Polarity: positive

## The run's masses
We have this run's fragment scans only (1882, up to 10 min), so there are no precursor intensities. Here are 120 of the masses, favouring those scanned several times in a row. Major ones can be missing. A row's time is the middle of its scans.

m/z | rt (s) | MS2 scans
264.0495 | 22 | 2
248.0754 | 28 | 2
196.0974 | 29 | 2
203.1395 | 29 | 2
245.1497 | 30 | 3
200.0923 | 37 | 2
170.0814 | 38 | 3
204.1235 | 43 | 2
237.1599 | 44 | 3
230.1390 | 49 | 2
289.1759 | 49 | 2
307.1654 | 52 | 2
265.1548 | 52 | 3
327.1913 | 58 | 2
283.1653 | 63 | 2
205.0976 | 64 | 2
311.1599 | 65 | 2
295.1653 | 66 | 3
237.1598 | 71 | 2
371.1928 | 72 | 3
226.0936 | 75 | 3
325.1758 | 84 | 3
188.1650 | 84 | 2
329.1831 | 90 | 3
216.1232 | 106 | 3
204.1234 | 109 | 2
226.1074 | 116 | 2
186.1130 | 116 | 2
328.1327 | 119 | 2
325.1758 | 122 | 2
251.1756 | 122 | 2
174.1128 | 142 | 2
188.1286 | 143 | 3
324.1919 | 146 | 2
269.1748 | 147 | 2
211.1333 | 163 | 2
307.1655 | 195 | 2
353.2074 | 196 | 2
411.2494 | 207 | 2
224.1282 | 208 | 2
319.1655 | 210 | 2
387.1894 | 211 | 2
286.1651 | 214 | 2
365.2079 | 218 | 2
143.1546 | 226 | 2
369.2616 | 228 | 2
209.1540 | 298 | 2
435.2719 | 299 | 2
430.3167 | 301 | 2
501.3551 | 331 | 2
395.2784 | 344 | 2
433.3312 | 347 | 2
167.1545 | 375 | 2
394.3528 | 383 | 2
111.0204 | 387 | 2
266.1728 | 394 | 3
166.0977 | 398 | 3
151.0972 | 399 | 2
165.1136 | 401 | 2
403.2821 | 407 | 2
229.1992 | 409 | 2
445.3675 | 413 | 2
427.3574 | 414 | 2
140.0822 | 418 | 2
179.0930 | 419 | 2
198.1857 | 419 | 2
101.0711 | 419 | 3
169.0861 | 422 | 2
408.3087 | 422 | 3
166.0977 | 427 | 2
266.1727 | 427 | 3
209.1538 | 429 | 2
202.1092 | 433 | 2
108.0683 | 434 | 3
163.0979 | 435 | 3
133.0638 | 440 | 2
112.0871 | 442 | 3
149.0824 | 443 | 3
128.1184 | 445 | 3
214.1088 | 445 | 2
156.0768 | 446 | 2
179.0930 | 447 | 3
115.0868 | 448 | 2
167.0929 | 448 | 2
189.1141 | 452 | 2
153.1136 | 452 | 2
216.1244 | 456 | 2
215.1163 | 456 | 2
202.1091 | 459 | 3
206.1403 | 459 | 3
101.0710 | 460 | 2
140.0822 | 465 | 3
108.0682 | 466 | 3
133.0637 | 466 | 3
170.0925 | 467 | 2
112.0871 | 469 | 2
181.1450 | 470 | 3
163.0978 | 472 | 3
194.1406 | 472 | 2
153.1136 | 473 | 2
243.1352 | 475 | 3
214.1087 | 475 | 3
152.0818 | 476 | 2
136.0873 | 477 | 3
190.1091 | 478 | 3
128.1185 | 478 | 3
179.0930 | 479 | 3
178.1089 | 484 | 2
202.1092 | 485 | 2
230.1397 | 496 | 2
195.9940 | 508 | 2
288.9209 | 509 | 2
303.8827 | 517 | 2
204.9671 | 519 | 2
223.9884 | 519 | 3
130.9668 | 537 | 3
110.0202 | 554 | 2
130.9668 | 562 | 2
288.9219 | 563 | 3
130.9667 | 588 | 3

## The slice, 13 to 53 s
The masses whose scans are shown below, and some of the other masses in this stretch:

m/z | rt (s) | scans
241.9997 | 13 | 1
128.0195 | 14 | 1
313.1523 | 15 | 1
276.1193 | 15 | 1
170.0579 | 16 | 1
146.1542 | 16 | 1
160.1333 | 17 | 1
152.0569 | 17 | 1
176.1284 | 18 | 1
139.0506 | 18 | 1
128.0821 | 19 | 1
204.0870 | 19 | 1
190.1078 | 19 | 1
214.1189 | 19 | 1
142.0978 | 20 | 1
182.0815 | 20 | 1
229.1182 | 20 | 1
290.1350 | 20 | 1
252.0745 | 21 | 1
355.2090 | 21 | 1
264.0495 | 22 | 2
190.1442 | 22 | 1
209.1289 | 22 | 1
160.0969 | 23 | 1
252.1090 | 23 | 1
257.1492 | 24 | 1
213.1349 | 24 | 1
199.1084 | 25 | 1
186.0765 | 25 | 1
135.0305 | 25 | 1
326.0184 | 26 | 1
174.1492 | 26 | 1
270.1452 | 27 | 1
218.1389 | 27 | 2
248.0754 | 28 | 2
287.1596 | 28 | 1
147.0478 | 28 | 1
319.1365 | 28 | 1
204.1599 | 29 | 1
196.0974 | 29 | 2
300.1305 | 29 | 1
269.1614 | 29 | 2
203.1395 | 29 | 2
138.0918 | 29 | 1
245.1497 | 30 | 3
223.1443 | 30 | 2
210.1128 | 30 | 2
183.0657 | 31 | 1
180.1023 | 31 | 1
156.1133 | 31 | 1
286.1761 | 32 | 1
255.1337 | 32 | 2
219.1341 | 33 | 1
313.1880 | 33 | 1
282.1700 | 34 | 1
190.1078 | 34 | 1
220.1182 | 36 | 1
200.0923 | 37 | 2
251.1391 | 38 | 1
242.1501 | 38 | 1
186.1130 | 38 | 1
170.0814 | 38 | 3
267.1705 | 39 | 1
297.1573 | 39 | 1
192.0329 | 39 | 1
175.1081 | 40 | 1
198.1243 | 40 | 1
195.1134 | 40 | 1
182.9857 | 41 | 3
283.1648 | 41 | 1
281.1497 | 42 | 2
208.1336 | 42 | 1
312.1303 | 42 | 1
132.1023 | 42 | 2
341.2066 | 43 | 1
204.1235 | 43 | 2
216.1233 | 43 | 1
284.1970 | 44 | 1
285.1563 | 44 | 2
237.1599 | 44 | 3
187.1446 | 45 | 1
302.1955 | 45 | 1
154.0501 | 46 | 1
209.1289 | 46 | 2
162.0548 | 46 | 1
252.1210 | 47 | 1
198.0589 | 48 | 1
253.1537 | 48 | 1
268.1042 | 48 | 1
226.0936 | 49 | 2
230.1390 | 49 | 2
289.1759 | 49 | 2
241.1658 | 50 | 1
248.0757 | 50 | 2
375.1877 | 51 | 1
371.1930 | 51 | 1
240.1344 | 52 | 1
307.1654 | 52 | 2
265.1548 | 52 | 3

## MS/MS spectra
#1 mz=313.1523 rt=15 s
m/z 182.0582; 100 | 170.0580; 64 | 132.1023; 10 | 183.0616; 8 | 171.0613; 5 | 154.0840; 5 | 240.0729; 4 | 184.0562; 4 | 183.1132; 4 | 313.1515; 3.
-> Ion C16H22N2NaO3+, likely [M+Na]+ of C16H22N2O3; structure open.
Fragment ions: 132.1023 = C6H14NO2+ (C10H8NNaO lost) | 154.0840 = C6H13NNaO2+ (C10H9NO lost) | 170.0580 = C9H9NNaO+ (C7H13NO2 lost) | 182.0582 = C10H9NNaO+ (C6H13NO2 lost) | 313.1515 = C16H22N2NaO3+ (precursor)

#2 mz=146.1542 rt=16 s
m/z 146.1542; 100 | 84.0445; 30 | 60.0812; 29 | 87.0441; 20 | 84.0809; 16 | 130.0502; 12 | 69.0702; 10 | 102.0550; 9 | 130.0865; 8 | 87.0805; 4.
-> Ion formula probably C8H20NO+.

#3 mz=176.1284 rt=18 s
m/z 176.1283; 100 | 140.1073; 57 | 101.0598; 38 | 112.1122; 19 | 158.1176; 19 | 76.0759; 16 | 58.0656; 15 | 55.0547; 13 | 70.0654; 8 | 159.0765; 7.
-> Ion C8H18NO3+, likely [M+H]+ of C8H17NO3; structure open.
Candidates for C8H17NO3 [M+H]+, with the chance of each: 5-(2-hydroxypropylamino)pentanoic acid, CC(O)CNCCCCC(=O)O, p=0.33 | 5-(1-hydroxypropan-2-ylamino)pentanoic acid, CC(CO)NCCCCC(=O)O, p=0.06 | something else, p=0.61
Fragment ions: 55.0547 = C4H7+ (C4H11NO3 lost) | 58.0656 = C3H8N+ (C5H10O3 lost) | 70.0654 = C4H8N+ (C4H10O3 lost) | 76.0759 = C3H10NO+ (C5H8O2 lost) | 101.0598 = C5H9O2+ (C3H9NO lost) | 112.1122 = C7H14N+ (CH2O2 + H2O lost) | 140.1073 = C8H14NO+ (2 H2O lost) | 158.1176 = C8H16NO2+ (H2O lost) | 176.1283 = C8H18NO3+ (precursor)

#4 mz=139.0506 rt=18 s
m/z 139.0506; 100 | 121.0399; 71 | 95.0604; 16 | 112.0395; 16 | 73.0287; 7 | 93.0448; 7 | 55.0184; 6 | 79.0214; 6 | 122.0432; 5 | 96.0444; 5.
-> Composition C6H7N2O2+; not identified further.
Fragment ions: 55.0184 = C3H3O+ (C3H4N2O lost) | 73.0287 = C3H5O2+ (C3H2N2 lost) | 93.0448 = C5H5N2+ (CH2O2 lost) | 95.0604 = C5H7N2+ (CO2 lost) | 96.0444 = C5H6NO+ (HNCO lost) | 112.0395 = C5H6NO2+ (HCN lost) | 121.0399 = C6H5N2O+ (H2O lost) | 139.0506 = C6H7N2O2+ (precursor)

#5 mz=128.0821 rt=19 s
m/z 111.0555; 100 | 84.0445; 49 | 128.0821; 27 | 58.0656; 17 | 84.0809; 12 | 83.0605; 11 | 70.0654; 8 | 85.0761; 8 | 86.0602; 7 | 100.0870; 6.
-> Composition C5H10N3O+; not identified further.
Fragment ions: 58.0656 = C3H8N+ (C2H2N2O lost) | 70.0654 = C4H8N+ (CH2N2O lost) | 83.0605 = C4H7N2+ (CH3NO lost) | 84.0445 = C4H6NO+ (CH4N2 lost) | 85.0761 = C4H9N2+ (HNCO lost) | 86.0602 = C4H8NO+ (CH2N2 lost) | 100.0870 = C4H10N3+ (CO lost) | 111.0555 = C5H7N2O+ (NH3 lost) | 128.0821 = C5H10N3O+ (precursor)

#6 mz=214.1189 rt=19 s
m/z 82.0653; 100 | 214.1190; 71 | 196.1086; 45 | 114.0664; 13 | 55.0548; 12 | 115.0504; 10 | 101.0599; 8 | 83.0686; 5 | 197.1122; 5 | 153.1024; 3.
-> Composition C9H16N3O3+; not identified further.
Fragment ions: 55.0548 = C4H7+ (C5H9N3O3 lost) | 82.0653 = C5H8N+ (C4H8N2O3 lost) | 101.0599 = C5H9O2+ (C4H7N3O lost) | 114.0664 = C4H8N3O+ (C5H8O2 lost) | 115.0504 = C4H7N2O2+ (C5H9NO lost) | 196.1086 = C9H14N3O2+ (H2O lost) | 214.1190 = C9H16N3O3+ (precursor)

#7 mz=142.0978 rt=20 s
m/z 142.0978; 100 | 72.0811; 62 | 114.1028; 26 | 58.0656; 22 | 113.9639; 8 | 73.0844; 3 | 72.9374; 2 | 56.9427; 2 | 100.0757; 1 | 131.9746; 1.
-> Composition C6H12N3O+; not identified further.
Candidates for C6H11N3O [M+H]+, with the chance of each: 2-imino-1,5,5-trimethylimidazolidin-4-one, CN1C(=N)NC(=O)C1(C)C, p=0.31 | something else, p=0.69
Fragment ions: 58.0656 = C3H8N+ (C3H4N2O lost) | 72.0811 = C4H10N+ (C2H2N2O lost) | 114.1028 = C5H12N3+ (CO lost) | 142.0978 = C6H12N3O+ (precursor)

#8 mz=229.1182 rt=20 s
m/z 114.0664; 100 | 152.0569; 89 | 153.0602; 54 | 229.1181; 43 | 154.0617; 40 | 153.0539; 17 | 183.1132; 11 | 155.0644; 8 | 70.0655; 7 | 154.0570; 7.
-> Composition C10H17N2O4+; not identified further. This scan alone may not settle the call.

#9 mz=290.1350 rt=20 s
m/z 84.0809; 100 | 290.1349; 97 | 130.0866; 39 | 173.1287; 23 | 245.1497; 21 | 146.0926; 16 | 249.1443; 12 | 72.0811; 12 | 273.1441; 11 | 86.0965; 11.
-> Ion C11H20N3O6+, likely [M+H]+ of C11H19N3O6; structure open.
Fragment ions: 72.0811 = C4H10N+ | 84.0809 = C5H10N+ | 86.0965 = C5H12N+ | 130.0866 = C6H12NO2+ (C5H8N2O4 lost) | 146.0926 = C5H12N3O2+ (C6H8O4 lost) | 173.1287 = C8H17N2O2+ (C3H3NO4 lost) | 290.1349 = C11H20N3O6+ (precursor)

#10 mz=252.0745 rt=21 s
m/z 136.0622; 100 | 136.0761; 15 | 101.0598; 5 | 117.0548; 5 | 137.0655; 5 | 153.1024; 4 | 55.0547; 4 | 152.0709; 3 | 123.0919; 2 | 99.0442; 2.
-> Ion C9H10N5O4+, likely [M+H]+ of C9H9N5O4; structure open.
Candidates for C9H9N5O4 [M+H]+, with the chance of each: 2-(6-aminopurin-9-yl)butanedioic acid, Nc1ncnc2c1ncn2C(CC(=O)O)C(=O)O, p=0.43 | 2-(9H-purin-6-ylamino)butanedioic acid, O=C(O)CC(Nc1ncnc2[nH]cnc12)C(=O)O, p=0.33 | something else, p=0.24
Fragment ions: 136.0622 = C5H6N5+ (C4H4O4 lost)

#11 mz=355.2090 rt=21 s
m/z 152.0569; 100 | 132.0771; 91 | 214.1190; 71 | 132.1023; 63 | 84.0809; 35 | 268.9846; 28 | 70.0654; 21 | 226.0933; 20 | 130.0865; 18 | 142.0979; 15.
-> Low-mass fragments fit 142.0979 C6H12N3O+, 132.1023 C6H14NO2+, 130.0865 C6H12NO2+, 84.0809 C5H10N+, 70.0654 C4H8N+. No formula scored well. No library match.

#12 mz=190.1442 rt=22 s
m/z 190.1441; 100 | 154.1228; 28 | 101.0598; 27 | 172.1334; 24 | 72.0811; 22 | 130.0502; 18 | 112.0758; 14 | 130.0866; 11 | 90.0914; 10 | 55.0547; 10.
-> Ion C9H20NO3+, likely [M+H]+ of C9H19NO3; structure open.
Candidates for C9H19NO3 [M+H]+, with the chance of each: CC(O)C(C)NCCCCC(=O)O (in silico), p=0.08 | 5-(4-hydroxybutylamino)pentanoic acid, O=C(O)CCCCNCCCCO, p=0.07 | something else, p=0.85
Fragment ions: 55.0547 = C4H7+ (C5H13NO3 lost) | 72.0811 = C4H10N+ (C5H10O3 lost) | 90.0914 = C4H12NO+ (C5H8O2 lost) | 101.0598 = C5H9O2+ (C4H11NO lost) | 112.0758 = C6H10NO+ | 130.0866 = C6H12NO2+ (C3H8O lost) | 154.1228 = C9H16NO+ (2 H2O lost) | 172.1334 = C9H18NO2+ (H2O lost) | 190.1441 = C9H20NO3+ (precursor)

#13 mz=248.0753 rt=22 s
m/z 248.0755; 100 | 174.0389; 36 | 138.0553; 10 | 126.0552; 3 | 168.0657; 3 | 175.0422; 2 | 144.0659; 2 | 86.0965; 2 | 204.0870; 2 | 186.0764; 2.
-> [M+Na]+ of C8H11N5O3; best candidate, uncertain: Acyclovir, Nc1nc(O)c2ncn(COCCO)c2n1.
Candidates for C8H11N5O3 [M+Na]+, with the chance of each: Acyclovir, Nc1nc(O)c2ncn(COCCO)c2n1, p=0.58 | something else, p=0.42
Fragment ions: 126.0552 = C6H8NO2+ (C2H3N4NaO lost) | 144.0659 = C6H10NO3+ (C2HN4Na lost) | 174.0389 = C5H5N5NaO+ (C3H6O2 lost) | 248.0755 = C8H11N5NaO3+ (precursor)

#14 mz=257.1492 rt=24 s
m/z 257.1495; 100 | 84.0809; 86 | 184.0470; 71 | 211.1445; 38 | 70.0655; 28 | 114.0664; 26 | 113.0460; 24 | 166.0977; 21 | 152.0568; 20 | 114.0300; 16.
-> Ion formula probably C12H21N2O4+.

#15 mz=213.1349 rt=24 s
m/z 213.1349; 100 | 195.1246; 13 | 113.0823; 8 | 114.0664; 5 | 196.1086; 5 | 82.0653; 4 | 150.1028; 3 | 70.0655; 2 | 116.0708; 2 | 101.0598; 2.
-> Composition C9H17N4O2+; not identified further.
Fragment ions: 70.0655 = C4H8N+ (C5H9N3O2 lost) | 82.0653 = C5H8N+ (C4H9N3O2 lost) | 101.0598 = C5H9O2+ (C4H8N4 lost) | 113.0823 = C4H9N4+ (C5H8O2 lost) | 114.0664 = C4H8N3O+ (C5H9NO lost) | 116.0708 = C5H10NO2+ (C4H7N3 lost) | 150.1028 = C8H12N3+ (CH5NO2 lost) | 195.1246 = C9H15N4O+ (H2O lost) | 196.1086 = C9H14N3O2+ (NH3 lost) | 213.1349 = C9H17N4O2+ (precursor)

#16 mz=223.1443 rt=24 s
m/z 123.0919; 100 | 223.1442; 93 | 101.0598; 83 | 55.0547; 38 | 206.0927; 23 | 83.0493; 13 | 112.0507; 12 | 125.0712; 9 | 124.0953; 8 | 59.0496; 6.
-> Composition C12H19N2O2+; not identified further.
Fragment ions: 55.0547 = C4H7+ (C8H12N2O2 lost) | 59.0496 = C3H7O+ (C9H12N2O lost) | 83.0493 = C5H7O+ (C7H12N2O lost) | 101.0598 = C5H9O2+ (C7H10N2 lost) | 123.0919 = C7H11N2+ (C5H8O2 lost) | 125.0712 = C6H9N2O+ (C6H10O lost) | 223.1442 = C12H19N2O2+ (precursor)

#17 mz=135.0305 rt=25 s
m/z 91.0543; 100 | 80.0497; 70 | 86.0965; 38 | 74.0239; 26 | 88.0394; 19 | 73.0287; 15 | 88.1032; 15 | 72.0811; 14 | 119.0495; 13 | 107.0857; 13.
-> Low-mass fragments fit 80.0497 C5H6N+, 74.0239 C2H4NO2+, 73.0287 C3H5O2+. No formula scored well. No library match.

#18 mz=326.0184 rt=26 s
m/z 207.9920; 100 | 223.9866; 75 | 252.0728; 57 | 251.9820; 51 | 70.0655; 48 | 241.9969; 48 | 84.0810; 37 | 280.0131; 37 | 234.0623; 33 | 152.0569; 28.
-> Neutral losses: CH2O2 to 280.0131. Low-mass fragments fit 84.0810 C5H10N+, 70.0655 C4H8N+. No formula scored well. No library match.

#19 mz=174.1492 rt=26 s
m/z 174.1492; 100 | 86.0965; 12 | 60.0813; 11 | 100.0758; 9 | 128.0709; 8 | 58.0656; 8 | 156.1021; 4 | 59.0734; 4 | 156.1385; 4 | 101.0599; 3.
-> Composition C9H20NO2+; not identified further.
Fragment ions: 58.0656 = C3H8N+ (C6H12O2 lost) | 60.0813 = C3H10N+ (C6H10O2 lost) | 86.0965 = C5H12N+ (C4H8O2 lost) | 100.0758 = C5H10NO+ (C4H10O lost) | 101.0599 = C5H9O2+ (C4H11N lost) | 156.1385 = C9H18NO+ (H2O lost) | 174.1492 = C9H20NO2+ (precursor)

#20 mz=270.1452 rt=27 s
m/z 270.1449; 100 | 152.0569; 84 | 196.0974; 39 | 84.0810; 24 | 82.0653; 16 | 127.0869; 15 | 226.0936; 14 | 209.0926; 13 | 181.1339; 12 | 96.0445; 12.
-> Ion formula probably C12H20N3O4+.
Fragment ions: 82.0653 = C5H8N+ (C7H12N2O4 lost) | 84.0810 = C5H10N+ (C7H10N2O4 lost) | 96.0445 = C5H6NO+ (C7H14N2O3 lost) | 127.0869 = C6H11N2O+ (C6H9NO3 lost) | 181.1339 = C10H17N2O+ (C2H3NO3 lost) | 196.0974 = C10H14NO3+ (C2H6N2O lost) | 209.0926 = C10H13N2O3+ (C2H7NO lost) | 270.1449 = C12H20N3O4+ (precursor)

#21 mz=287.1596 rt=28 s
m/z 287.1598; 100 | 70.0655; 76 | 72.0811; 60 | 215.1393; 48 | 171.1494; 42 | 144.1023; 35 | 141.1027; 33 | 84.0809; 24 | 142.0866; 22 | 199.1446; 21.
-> Ion formula probably C13H23N2O5+.
Fragment ions: 70.0655 = C4H8N+ | 72.0811 = C4H10N+ | 84.0809 = C5H10N+ | 141.1027 = C7H13N2O+ (C6H10O4 lost) | 142.0866 = C7H12NO2+ (C6H11NO3 lost) | 144.1023 = C7H14NO2+ (C6H9NO3 lost) | 171.1494 = C9H19N2O+ (C4H4O4 lost) | 199.1446 = C10H19N2O2+ (C3H4O3 lost) | 215.1393 = C10H19N2O3+ (C3H4O2 lost) | 287.1598 = C13H23N2O5+ (precursor)

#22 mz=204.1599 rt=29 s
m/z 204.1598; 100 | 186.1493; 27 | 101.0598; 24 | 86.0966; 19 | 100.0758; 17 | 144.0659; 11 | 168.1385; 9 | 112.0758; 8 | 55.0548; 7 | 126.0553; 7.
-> Ion C10H22NO3+, likely [M+H]+ of C10H21NO3; structure open.
Fragment ions: 55.0548 = C4H7+ (C6H15NO3 lost) | 86.0966 = C5H12N+ (C5H10O3 lost) | 100.0758 = C5H10NO+ (C5H12O2 lost) | 101.0598 = C5H9O2+ (C5H13NO lost) | 112.0758 = C6H10NO+ | 168.1385 = C10H18NO+ (2 H2O lost) | 186.1493 = C10H20NO2+ (H2O lost) | 204.1598 = C10H22NO3+ (precursor)

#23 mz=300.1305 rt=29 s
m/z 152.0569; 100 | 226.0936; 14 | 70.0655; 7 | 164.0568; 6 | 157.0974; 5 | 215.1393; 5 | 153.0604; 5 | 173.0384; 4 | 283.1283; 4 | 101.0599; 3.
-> Ion formula probably C11H18N5O5+.
Candidates for C11H17N5O5 [M+H]+, with the chance of each: Nc1nc2c(ncn2COCCOC(CO)CO)c(=O)[nH]1, p=0.14 | CC(OC(CO)C(O)CO)n1cnc2c(=O)[nH]c(N)nc21, p=0.04 | something else, p=0.82
Fragment ions: 70.0655 = C4H8N+ | 152.0569 = C5H6N5O+ (C6H12O4 lost) | 157.0974 = C7H13N2O2+ (C4H5N3O3 lost) | 164.0568 = C6H6N5O+ (C5H12O4 lost) | 226.0936 = C8H12N5O3+ (C3H6O2 lost)

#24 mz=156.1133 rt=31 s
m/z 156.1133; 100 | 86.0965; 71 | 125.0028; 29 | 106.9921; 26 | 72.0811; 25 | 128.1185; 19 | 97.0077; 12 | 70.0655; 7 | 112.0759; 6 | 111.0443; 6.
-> Ion C7H14N3O+, likely [M+H]+ of C7H13N3O; structure open.
Fragment ions: 70.0655 = C4H8N+ (C3H6N2O lost) | 72.0811 = C4H10N+ (C3H4N2O lost) | 86.0965 = C5H12N+ (C2H2N2O lost) | 112.0759 = C6H10NO+ (CH4N2 lost) | 128.1185 = C6H14N3+ (CO lost) | 156.1133 = C7H14N3O+ (precursor)

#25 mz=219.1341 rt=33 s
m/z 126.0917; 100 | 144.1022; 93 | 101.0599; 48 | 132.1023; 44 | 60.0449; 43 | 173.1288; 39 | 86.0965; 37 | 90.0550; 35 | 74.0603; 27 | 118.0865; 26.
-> Ion C9H19N2O4+, likely [M+H]+ of C9H18N2O4; structure open.
Fragment ions: 60.0449 = C2H6NO+ (C7H13NO3 lost) | 74.0603 = C3H8NO+ (C6H11NO3 lost) | 86.0965 = C5H12N+ (C4H7NO4 lost) | 90.0550 = C3H8NO2+ (C6H11NO2 lost) | 101.0599 = C5H9O2+ (C4H10N2O2 lost) | 118.0865 = C5H12NO2+ (C4H7NO2 lost) | 126.0917 = C7H12NO+ (C2H7NO3 lost) | 132.1023 = C6H14NO2+ (C3H5NO2 lost) | 144.1022 = C7H14NO2+ (C2H5NO2 lost) | 173.1288 = C8H17N2O2+ (CH2O2 lost)

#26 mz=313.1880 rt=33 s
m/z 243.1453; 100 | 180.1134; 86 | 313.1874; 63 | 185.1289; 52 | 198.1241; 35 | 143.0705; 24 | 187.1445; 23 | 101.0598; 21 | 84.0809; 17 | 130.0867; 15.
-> Ion formula probably C14H25N4O4+.
Fragment ions: 84.0809 = C5H10N+ | 101.0598 = C5H9O2+ | 130.0867 = C6H12NO2+ (C8H13N3O2 lost) | 143.0705 = C7H11O3+ (C7H14N4O lost) | 180.1134 = C9H14N3O+ (C5H11NO3 lost) | 185.1289 = C9H17N2O2+ (C5H8N2O2 lost) | 187.1445 = C9H19N2O2+ (C5H6N2O2 lost) | 198.1241 = C9H16N3O2+ (C5H9NO2 lost) | 243.1453 = C10H19N4O3+ (C4H6O lost) | 313.1874 = C14H25N4O4+ (precursor)

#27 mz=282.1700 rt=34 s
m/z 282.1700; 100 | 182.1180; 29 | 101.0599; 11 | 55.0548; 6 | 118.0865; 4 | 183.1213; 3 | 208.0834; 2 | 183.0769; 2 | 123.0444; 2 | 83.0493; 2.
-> Ion formula probably C15H24NO4+. This scan alone may not settle the call.
Fragment ions: 55.0548 = C4H7+ | 83.0493 = C5H7O+ (C10H17NO3 lost) | 101.0599 = C5H9O2+ (C10H15NO2 lost) | 118.0865 = C5H12NO2+ (C10H12O2 lost) | 123.0444 = C7H7O2+ (C8H17NO2 lost) | 182.1180 = C10H16NO2+ (C5H8O2 lost) | 282.1700 = C15H24NO4+ (precursor)

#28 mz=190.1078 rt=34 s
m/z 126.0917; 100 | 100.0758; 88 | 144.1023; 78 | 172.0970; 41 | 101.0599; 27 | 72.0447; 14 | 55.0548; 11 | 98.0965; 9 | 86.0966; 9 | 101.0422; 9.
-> Composition C8H16NO4+; not identified further.
Fragment ions: 55.0548 = C4H7+ (C4H9NO4 lost) | 72.0447 = C3H6NO+ (C5H10O3 lost) | 86.0966 = C5H12N+ (C3H4O4 lost) | 98.0965 = C6H12N+ (C2H4O4 lost) | 100.0758 = C5H10NO+ (C3H6O3 lost) | 101.0599 = C5H9O2+ (C3H7NO2 lost) | 126.0917 = C7H12NO+ (CH2O2 + H2O lost) | 144.1023 = C7H14NO2+ (CH2O2 lost) | 172.0970 = C8H14NO3+ (H2O lost)

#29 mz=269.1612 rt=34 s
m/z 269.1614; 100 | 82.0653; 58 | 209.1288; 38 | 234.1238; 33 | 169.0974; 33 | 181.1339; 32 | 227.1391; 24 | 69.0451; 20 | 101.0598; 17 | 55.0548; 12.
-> Ion formula probably C12H21N4O3+.
Fragment ions: 55.0548 = C4H7+ | 69.0451 = C3H5N2+ | 82.0653 = C5H8N+ (C7H13N3O3 lost) | 101.0598 = C5H9O2+ (C7H12N4O lost) | 169.0974 = C8H13N2O2+ (C4H8N2O lost) | 181.1339 = C10H17N2O+ (C2H4N2O2 lost) | 209.1288 = C11H17N2O2+ (CH4N2O lost) | 227.1391 = C11H19N2O3+ (CH2N2 lost) | 234.1238 = C12H16N3O2+ (H2O + NH3 lost) | 269.1614 = C12H21N4O3+ (precursor)

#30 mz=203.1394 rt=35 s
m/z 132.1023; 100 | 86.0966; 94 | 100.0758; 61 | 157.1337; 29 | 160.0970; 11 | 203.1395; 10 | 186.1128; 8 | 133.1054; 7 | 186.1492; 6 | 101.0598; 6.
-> Ion C9H19N2O3+, likely [M+H]+ of C9H18N2O3; structure open.
Candidates for C9H18N2O3 [M+H]+, with the chance of each: Ala-Leu, CC(C)CC(NC(=O)C(C)N)C(=O)O, p=0.11 | Ala-Ile, CCC(C)C(NC(=O)C(C)N)C(=O)O, p=0.08 | something else, p=0.81
Fragment ions: 86.0966 = C5H12N+ (C4H7NO3 lost) | 100.0758 = C5H10NO+ (C4H9NO2 lost) | 101.0598 = C5H9O2+ (C4H10N2O lost) | 132.1023 = C6H14NO2+ (C3H5NO lost) | 157.1337 = C8H17N2O+ (CH2O2 lost) | 160.0970 = C7H14NO3+ (C2H5N lost) | 186.1128 = C9H16NO3+ (NH3 lost) | 203.1395 = C9H19N2O3+ (precursor)

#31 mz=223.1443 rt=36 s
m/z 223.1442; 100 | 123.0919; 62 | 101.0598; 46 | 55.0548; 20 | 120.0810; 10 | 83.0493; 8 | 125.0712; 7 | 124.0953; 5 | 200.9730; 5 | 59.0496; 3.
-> Composition C12H19N2O2+; not identified further.
Fragment ions: 55.0548 = C4H7+ (C8H12N2O2 lost) | 59.0496 = C3H7O+ (C9H12N2O lost) | 83.0493 = C5H7O+ (C7H12N2O lost) | 101.0598 = C5H9O2+ (C7H10N2 lost) | 120.0810 = C8H10N+ (C4H9NO2 lost) | 123.0919 = C7H11N2+ (C5H8O2 lost) | 125.0712 = C6H9N2O+ (C6H10O lost) | 223.1442 = C12H19N2O2+ (precursor)

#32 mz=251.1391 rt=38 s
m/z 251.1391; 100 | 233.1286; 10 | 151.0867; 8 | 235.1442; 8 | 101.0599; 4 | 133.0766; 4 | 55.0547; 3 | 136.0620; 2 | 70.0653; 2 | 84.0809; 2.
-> Composition C13H19N2O3+; not identified further.
Fragment ions: 55.0547 = C4H7+ (C9H12N2O3 lost) | 70.0653 = C4H8N+ (C9H11NO3 lost) | 84.0809 = C5H10N+ (C8H9NO3 lost) | 101.0599 = C5H9O2+ (C8H10N2O lost) | 133.0766 = C8H9N2+ (C5H10O3 lost) | 151.0867 = C8H11N2O+ (C5H8O2 lost) | 233.1286 = C13H17N2O2+ (H2O lost) | 251.1391 = C13H19N2O3+ (precursor)

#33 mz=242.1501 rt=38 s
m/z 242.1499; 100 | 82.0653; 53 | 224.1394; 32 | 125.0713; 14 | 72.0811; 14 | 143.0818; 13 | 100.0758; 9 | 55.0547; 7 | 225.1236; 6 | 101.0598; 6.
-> Composition C11H20N3O3+; not identified further.
Fragment ions: 55.0547 = C4H7+ (C7H13N3O3 lost) | 72.0811 = C4H10N+ (C7H10N2O3 lost) | 82.0653 = C5H8N+ (C6H12N2O3 lost) | 100.0758 = C5H10NO+ (C6H10N2O2 lost) | 101.0598 = C5H9O2+ (C6H11N3O lost) | 125.0713 = C6H9N2O+ (C5H11NO2 lost) | 143.0818 = C6H11N2O2+ (C5H9NO lost) | 224.1394 = C11H18N3O2+ (H2O lost) | 225.1236 = C11H17N2O3+ (NH3 lost) | 242.1499 = C11H20N3O3+ (precursor)

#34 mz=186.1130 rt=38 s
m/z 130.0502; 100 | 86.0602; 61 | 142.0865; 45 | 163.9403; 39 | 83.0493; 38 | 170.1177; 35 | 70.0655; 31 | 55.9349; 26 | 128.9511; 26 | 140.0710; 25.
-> Ion C9H16NO3+, likely [M+H]+ of C9H15NO3; structure open.
Fragment ions: 70.0655 = C4H8N+ (C5H8O3 lost) | 83.0493 = C5H7O+ (C4H9NO2 lost) | 86.0602 = C4H8NO+ (C5H8O2 lost) | 130.0502 = C5H8NO3+ (C4H8 lost) | 140.0710 = C7H10NO2+ (C2H6O lost) | 142.0865 = C7H12NO2+ (C2H4O lost)

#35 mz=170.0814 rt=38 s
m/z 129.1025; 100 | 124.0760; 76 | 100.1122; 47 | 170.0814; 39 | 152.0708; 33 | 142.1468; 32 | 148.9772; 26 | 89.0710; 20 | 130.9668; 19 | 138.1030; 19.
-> Composition C8H12NO3+; not identified further. Some main peaks are unassigned, so the spectrum may be mixed.

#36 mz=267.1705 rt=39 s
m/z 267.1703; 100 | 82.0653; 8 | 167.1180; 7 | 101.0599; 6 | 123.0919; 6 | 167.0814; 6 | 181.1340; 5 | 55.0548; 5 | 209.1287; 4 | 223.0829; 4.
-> Ion formula probably C14H23N2O3+.
Fragment ions: 55.0548 = C4H7+ | 82.0653 = C5H8N+ (C9H15NO3 lost) | 101.0599 = C5H9O2+ (C9H14N2O lost) | 123.0919 = C7H11N2+ (C7H12O3 lost) | 167.0814 = C8H11N2O2+ (C6H12O lost) | 167.1180 = C9H15N2O+ (C5H8O2 lost) | 181.1340 = C10H17N2O+ (C4H6O2 lost) | 209.1287 = C11H17N2O2+ (C3H6O lost) | 267.1703 = C14H23N2O3+ (precursor)

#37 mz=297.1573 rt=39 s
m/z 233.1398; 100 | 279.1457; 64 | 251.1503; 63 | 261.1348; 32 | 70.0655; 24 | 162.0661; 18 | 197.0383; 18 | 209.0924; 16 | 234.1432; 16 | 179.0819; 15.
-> Low-mass fragments fit 70.0655 C4H8N+. No formula scored well. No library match.

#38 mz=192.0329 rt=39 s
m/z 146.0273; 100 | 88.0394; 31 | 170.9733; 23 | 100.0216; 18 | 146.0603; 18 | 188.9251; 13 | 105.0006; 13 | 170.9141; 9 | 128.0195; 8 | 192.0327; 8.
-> Ion C6H10NO4S+, likely [M+H]+ of C6H9NO4S; structure open.
Candidates for C6H9NO4S [M+H]+, with the chance of each: 2-(carboxymethyl)-1,3-thiazolidine-4-carboxylic acid, O=C(O)CC1NC(C(=O)O)CS1, p=0.30 | 2-methyl-1,3-thiazolidine-2,4-dicarboxylic acid, CC1(C(=O)O)NC(C(=O)O)CS1, p=0.23 | thiomorpholine-3,5-dicarboxylic acid, O=C(O)C1CSCC(C(=O)O)N1, p=0.07 | something else, p=0.40
Fragment ions: 88.0394 = C3H6NO2+ (C3H4O2S lost) | 100.0216 = C4H6NS+ (C2H4O4 lost) | 105.0006 = C3H5O2S+ (C3H5NO2 lost) | 146.0273 = C5H8NO2S+ (CH2O2 lost) | 192.0327 = C6H10NO4S+ (precursor)

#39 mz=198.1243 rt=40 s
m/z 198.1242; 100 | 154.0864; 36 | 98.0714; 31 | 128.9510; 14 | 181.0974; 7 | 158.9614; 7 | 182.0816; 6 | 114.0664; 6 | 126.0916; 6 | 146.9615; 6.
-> Neutral losses: NH3 to 181.0974. Low-mass fragments fit 154.0864 C8H12NO2+, 126.0916 C7H12NO+, 114.0664 C4H8N3O+, 98.0714 C4H8N3+. No formula scored well. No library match.

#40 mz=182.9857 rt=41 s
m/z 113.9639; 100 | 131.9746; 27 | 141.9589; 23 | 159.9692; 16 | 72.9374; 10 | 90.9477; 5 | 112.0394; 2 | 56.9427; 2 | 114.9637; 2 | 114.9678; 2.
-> Likely inorganic or metal-containing ion.

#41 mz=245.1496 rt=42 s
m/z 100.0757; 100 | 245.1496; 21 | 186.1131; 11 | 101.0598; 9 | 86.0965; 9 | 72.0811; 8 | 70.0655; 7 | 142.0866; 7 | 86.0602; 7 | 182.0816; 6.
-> Ion C11H21N2O4+, likely [M+H]+ of C11H20N2O4; structure open.
Candidates for C11H20N2O4 [M+H]+, with the chance of each: CC(=O)NCCCCC(=O)NCCCC(=O)O (in silico), p=0.07 | CC(=O)NCCCC(=O)NC(C(=O)O)C(C)C (in silico), p=0.05 | something else, p=0.88
Fragment ions: 70.0655 = C4H8N+ (C7H13NO4 lost) | 72.0811 = C4H10N+ (C7H11NO4 lost) | 86.0602 = C4H8NO+ (C7H13NO3 lost) | 86.0965 = C5H12N+ (C6H9NO4 lost) | 100.0757 = C5H10NO+ (C6H11NO3 lost) | 101.0598 = C5H9O2+ (C6H12N2O2 lost) | 142.0866 = C7H12NO2+ (C4H9NO2 lost) | 182.0816 = C9H12NO3+ | 186.1131 = C9H16NO3+ (C2H5NO lost) | 245.1496 = C11H21N2O4+ (precursor)

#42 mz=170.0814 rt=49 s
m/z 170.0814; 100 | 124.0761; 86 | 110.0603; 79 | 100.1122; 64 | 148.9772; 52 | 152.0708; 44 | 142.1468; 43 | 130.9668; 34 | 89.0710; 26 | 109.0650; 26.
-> Ion C8H12NO3+, likely [M+H]+ of C8H11NO3; structure open.
Fragment ions: 109.0650 = C7H9O+ (CH3NO2 lost) | 110.0603 = C6H8NO+ (C2H4O2 lost) | 124.0761 = C7H10NO+ (CH2O2 lost) | 152.0708 = C8H10NO2+ (H2O lost) | 170.0814 = C8H12NO3+ (precursor)

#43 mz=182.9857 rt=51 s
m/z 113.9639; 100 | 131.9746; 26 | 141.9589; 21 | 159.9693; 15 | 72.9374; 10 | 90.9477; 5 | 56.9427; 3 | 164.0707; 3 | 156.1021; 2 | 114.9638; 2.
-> Likely inorganic or metal-containing ion.

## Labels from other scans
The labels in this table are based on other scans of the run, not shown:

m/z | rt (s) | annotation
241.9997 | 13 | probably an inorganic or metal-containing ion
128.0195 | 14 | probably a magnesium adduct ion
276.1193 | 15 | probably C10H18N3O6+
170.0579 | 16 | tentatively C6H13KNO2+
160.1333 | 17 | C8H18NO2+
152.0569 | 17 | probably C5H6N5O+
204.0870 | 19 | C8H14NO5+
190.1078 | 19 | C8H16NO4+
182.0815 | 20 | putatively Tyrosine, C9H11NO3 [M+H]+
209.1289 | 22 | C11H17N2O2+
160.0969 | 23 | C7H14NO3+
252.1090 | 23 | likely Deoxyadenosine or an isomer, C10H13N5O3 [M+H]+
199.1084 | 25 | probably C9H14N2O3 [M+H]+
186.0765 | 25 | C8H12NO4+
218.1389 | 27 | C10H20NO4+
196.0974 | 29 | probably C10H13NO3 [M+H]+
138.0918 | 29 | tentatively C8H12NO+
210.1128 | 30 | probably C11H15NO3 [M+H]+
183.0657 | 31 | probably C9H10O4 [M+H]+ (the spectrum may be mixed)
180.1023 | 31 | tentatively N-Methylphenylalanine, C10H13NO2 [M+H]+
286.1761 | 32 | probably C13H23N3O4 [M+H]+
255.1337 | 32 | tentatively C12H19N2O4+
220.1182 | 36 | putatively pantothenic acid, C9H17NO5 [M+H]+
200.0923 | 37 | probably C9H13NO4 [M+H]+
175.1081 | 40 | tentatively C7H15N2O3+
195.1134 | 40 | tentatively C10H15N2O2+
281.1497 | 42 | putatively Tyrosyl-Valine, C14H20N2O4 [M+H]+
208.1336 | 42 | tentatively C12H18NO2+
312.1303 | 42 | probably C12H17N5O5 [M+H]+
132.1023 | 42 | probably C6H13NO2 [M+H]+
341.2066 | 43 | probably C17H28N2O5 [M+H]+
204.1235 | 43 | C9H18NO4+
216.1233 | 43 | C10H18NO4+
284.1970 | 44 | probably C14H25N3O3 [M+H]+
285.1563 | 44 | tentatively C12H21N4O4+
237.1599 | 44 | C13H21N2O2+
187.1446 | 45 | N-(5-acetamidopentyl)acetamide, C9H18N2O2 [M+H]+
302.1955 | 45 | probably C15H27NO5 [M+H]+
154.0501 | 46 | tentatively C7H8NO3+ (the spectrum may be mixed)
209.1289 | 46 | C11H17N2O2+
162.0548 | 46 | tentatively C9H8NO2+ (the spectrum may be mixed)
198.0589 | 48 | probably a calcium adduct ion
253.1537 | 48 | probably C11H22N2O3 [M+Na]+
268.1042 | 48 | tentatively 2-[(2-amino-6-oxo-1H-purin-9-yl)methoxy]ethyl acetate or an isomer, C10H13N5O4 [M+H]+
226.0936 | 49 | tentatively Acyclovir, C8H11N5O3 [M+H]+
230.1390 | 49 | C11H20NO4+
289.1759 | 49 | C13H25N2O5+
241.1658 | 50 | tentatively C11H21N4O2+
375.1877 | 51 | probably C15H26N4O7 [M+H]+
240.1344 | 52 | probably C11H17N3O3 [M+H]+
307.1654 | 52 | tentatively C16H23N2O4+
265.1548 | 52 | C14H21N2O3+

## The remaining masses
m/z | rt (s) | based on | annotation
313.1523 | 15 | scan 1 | probably C16H22N2O3 [M+Na]+
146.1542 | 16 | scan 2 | tentatively C8H20NO+
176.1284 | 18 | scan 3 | probably C8H17NO3 [M+H]+
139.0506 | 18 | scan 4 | C6H7N2O2+
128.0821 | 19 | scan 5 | C5H10N3O+
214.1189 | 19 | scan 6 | C9H16N3O3+
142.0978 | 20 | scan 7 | C6H12N3O+
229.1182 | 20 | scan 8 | probably C10H17N2O4+
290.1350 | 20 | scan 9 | probably C11H19N3O6 [M+H]+
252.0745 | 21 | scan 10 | probably C9H9N5O4 [M+H]+
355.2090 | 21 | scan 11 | unknown
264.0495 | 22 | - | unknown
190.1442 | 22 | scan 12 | probably C9H19NO3 [M+H]+
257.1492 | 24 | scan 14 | tentatively C12H21N2O4+
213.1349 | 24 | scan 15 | C9H17N4O2+
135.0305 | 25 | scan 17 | unknown
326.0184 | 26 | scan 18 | unknown
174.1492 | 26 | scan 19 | C9H20NO2+
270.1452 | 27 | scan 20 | tentatively C12H20N3O4+
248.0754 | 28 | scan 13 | tentatively Acyclovir, C8H11N5O3 [M+Na]+
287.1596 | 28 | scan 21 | tentatively C13H23N2O5+
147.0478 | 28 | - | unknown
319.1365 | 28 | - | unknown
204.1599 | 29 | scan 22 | probably C10H21NO3 [M+H]+
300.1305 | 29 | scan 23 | tentatively C11H18N5O5+
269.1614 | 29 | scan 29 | tentatively C12H21N4O3+
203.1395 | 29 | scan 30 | probably C9H18N2O3 [M+H]+
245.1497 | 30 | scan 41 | probably C11H20N2O4 [M+H]+
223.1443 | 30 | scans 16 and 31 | C12H19N2O2+
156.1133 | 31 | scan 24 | probably C7H13N3O [M+H]+
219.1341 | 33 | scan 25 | probably C9H18N2O4 [M+H]+
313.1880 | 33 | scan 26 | tentatively C14H25N4O4+
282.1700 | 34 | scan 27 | tentatively C15H24NO4+
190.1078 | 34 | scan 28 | C8H16NO4+
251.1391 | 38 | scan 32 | C13H19N2O3+
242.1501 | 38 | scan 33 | C11H20N3O3+
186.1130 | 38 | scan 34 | probably C9H15NO3 [M+H]+
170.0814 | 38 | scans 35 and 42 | probably C8H11NO3 [M+H]+
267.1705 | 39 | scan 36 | tentatively C14H23N2O3+
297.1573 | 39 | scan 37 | unknown
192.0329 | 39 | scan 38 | probably C6H9NO4S [M+H]+
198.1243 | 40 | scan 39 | unknown
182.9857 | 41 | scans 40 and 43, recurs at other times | probably an inorganic or metal-containing ion (perhaps background, or a peak's tail)
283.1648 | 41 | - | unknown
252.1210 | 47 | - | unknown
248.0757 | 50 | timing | probably [M+Na]+ of the molecule that gives 226.0936 (tentatively Acyclovir)
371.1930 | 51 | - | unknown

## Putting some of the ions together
- At 49 s, 2 masses probably come from one molecule, tentatively Acyclovir (C8H11N5O3): 226.0936 [M+H]+ and 248.0757 [M+Na]+.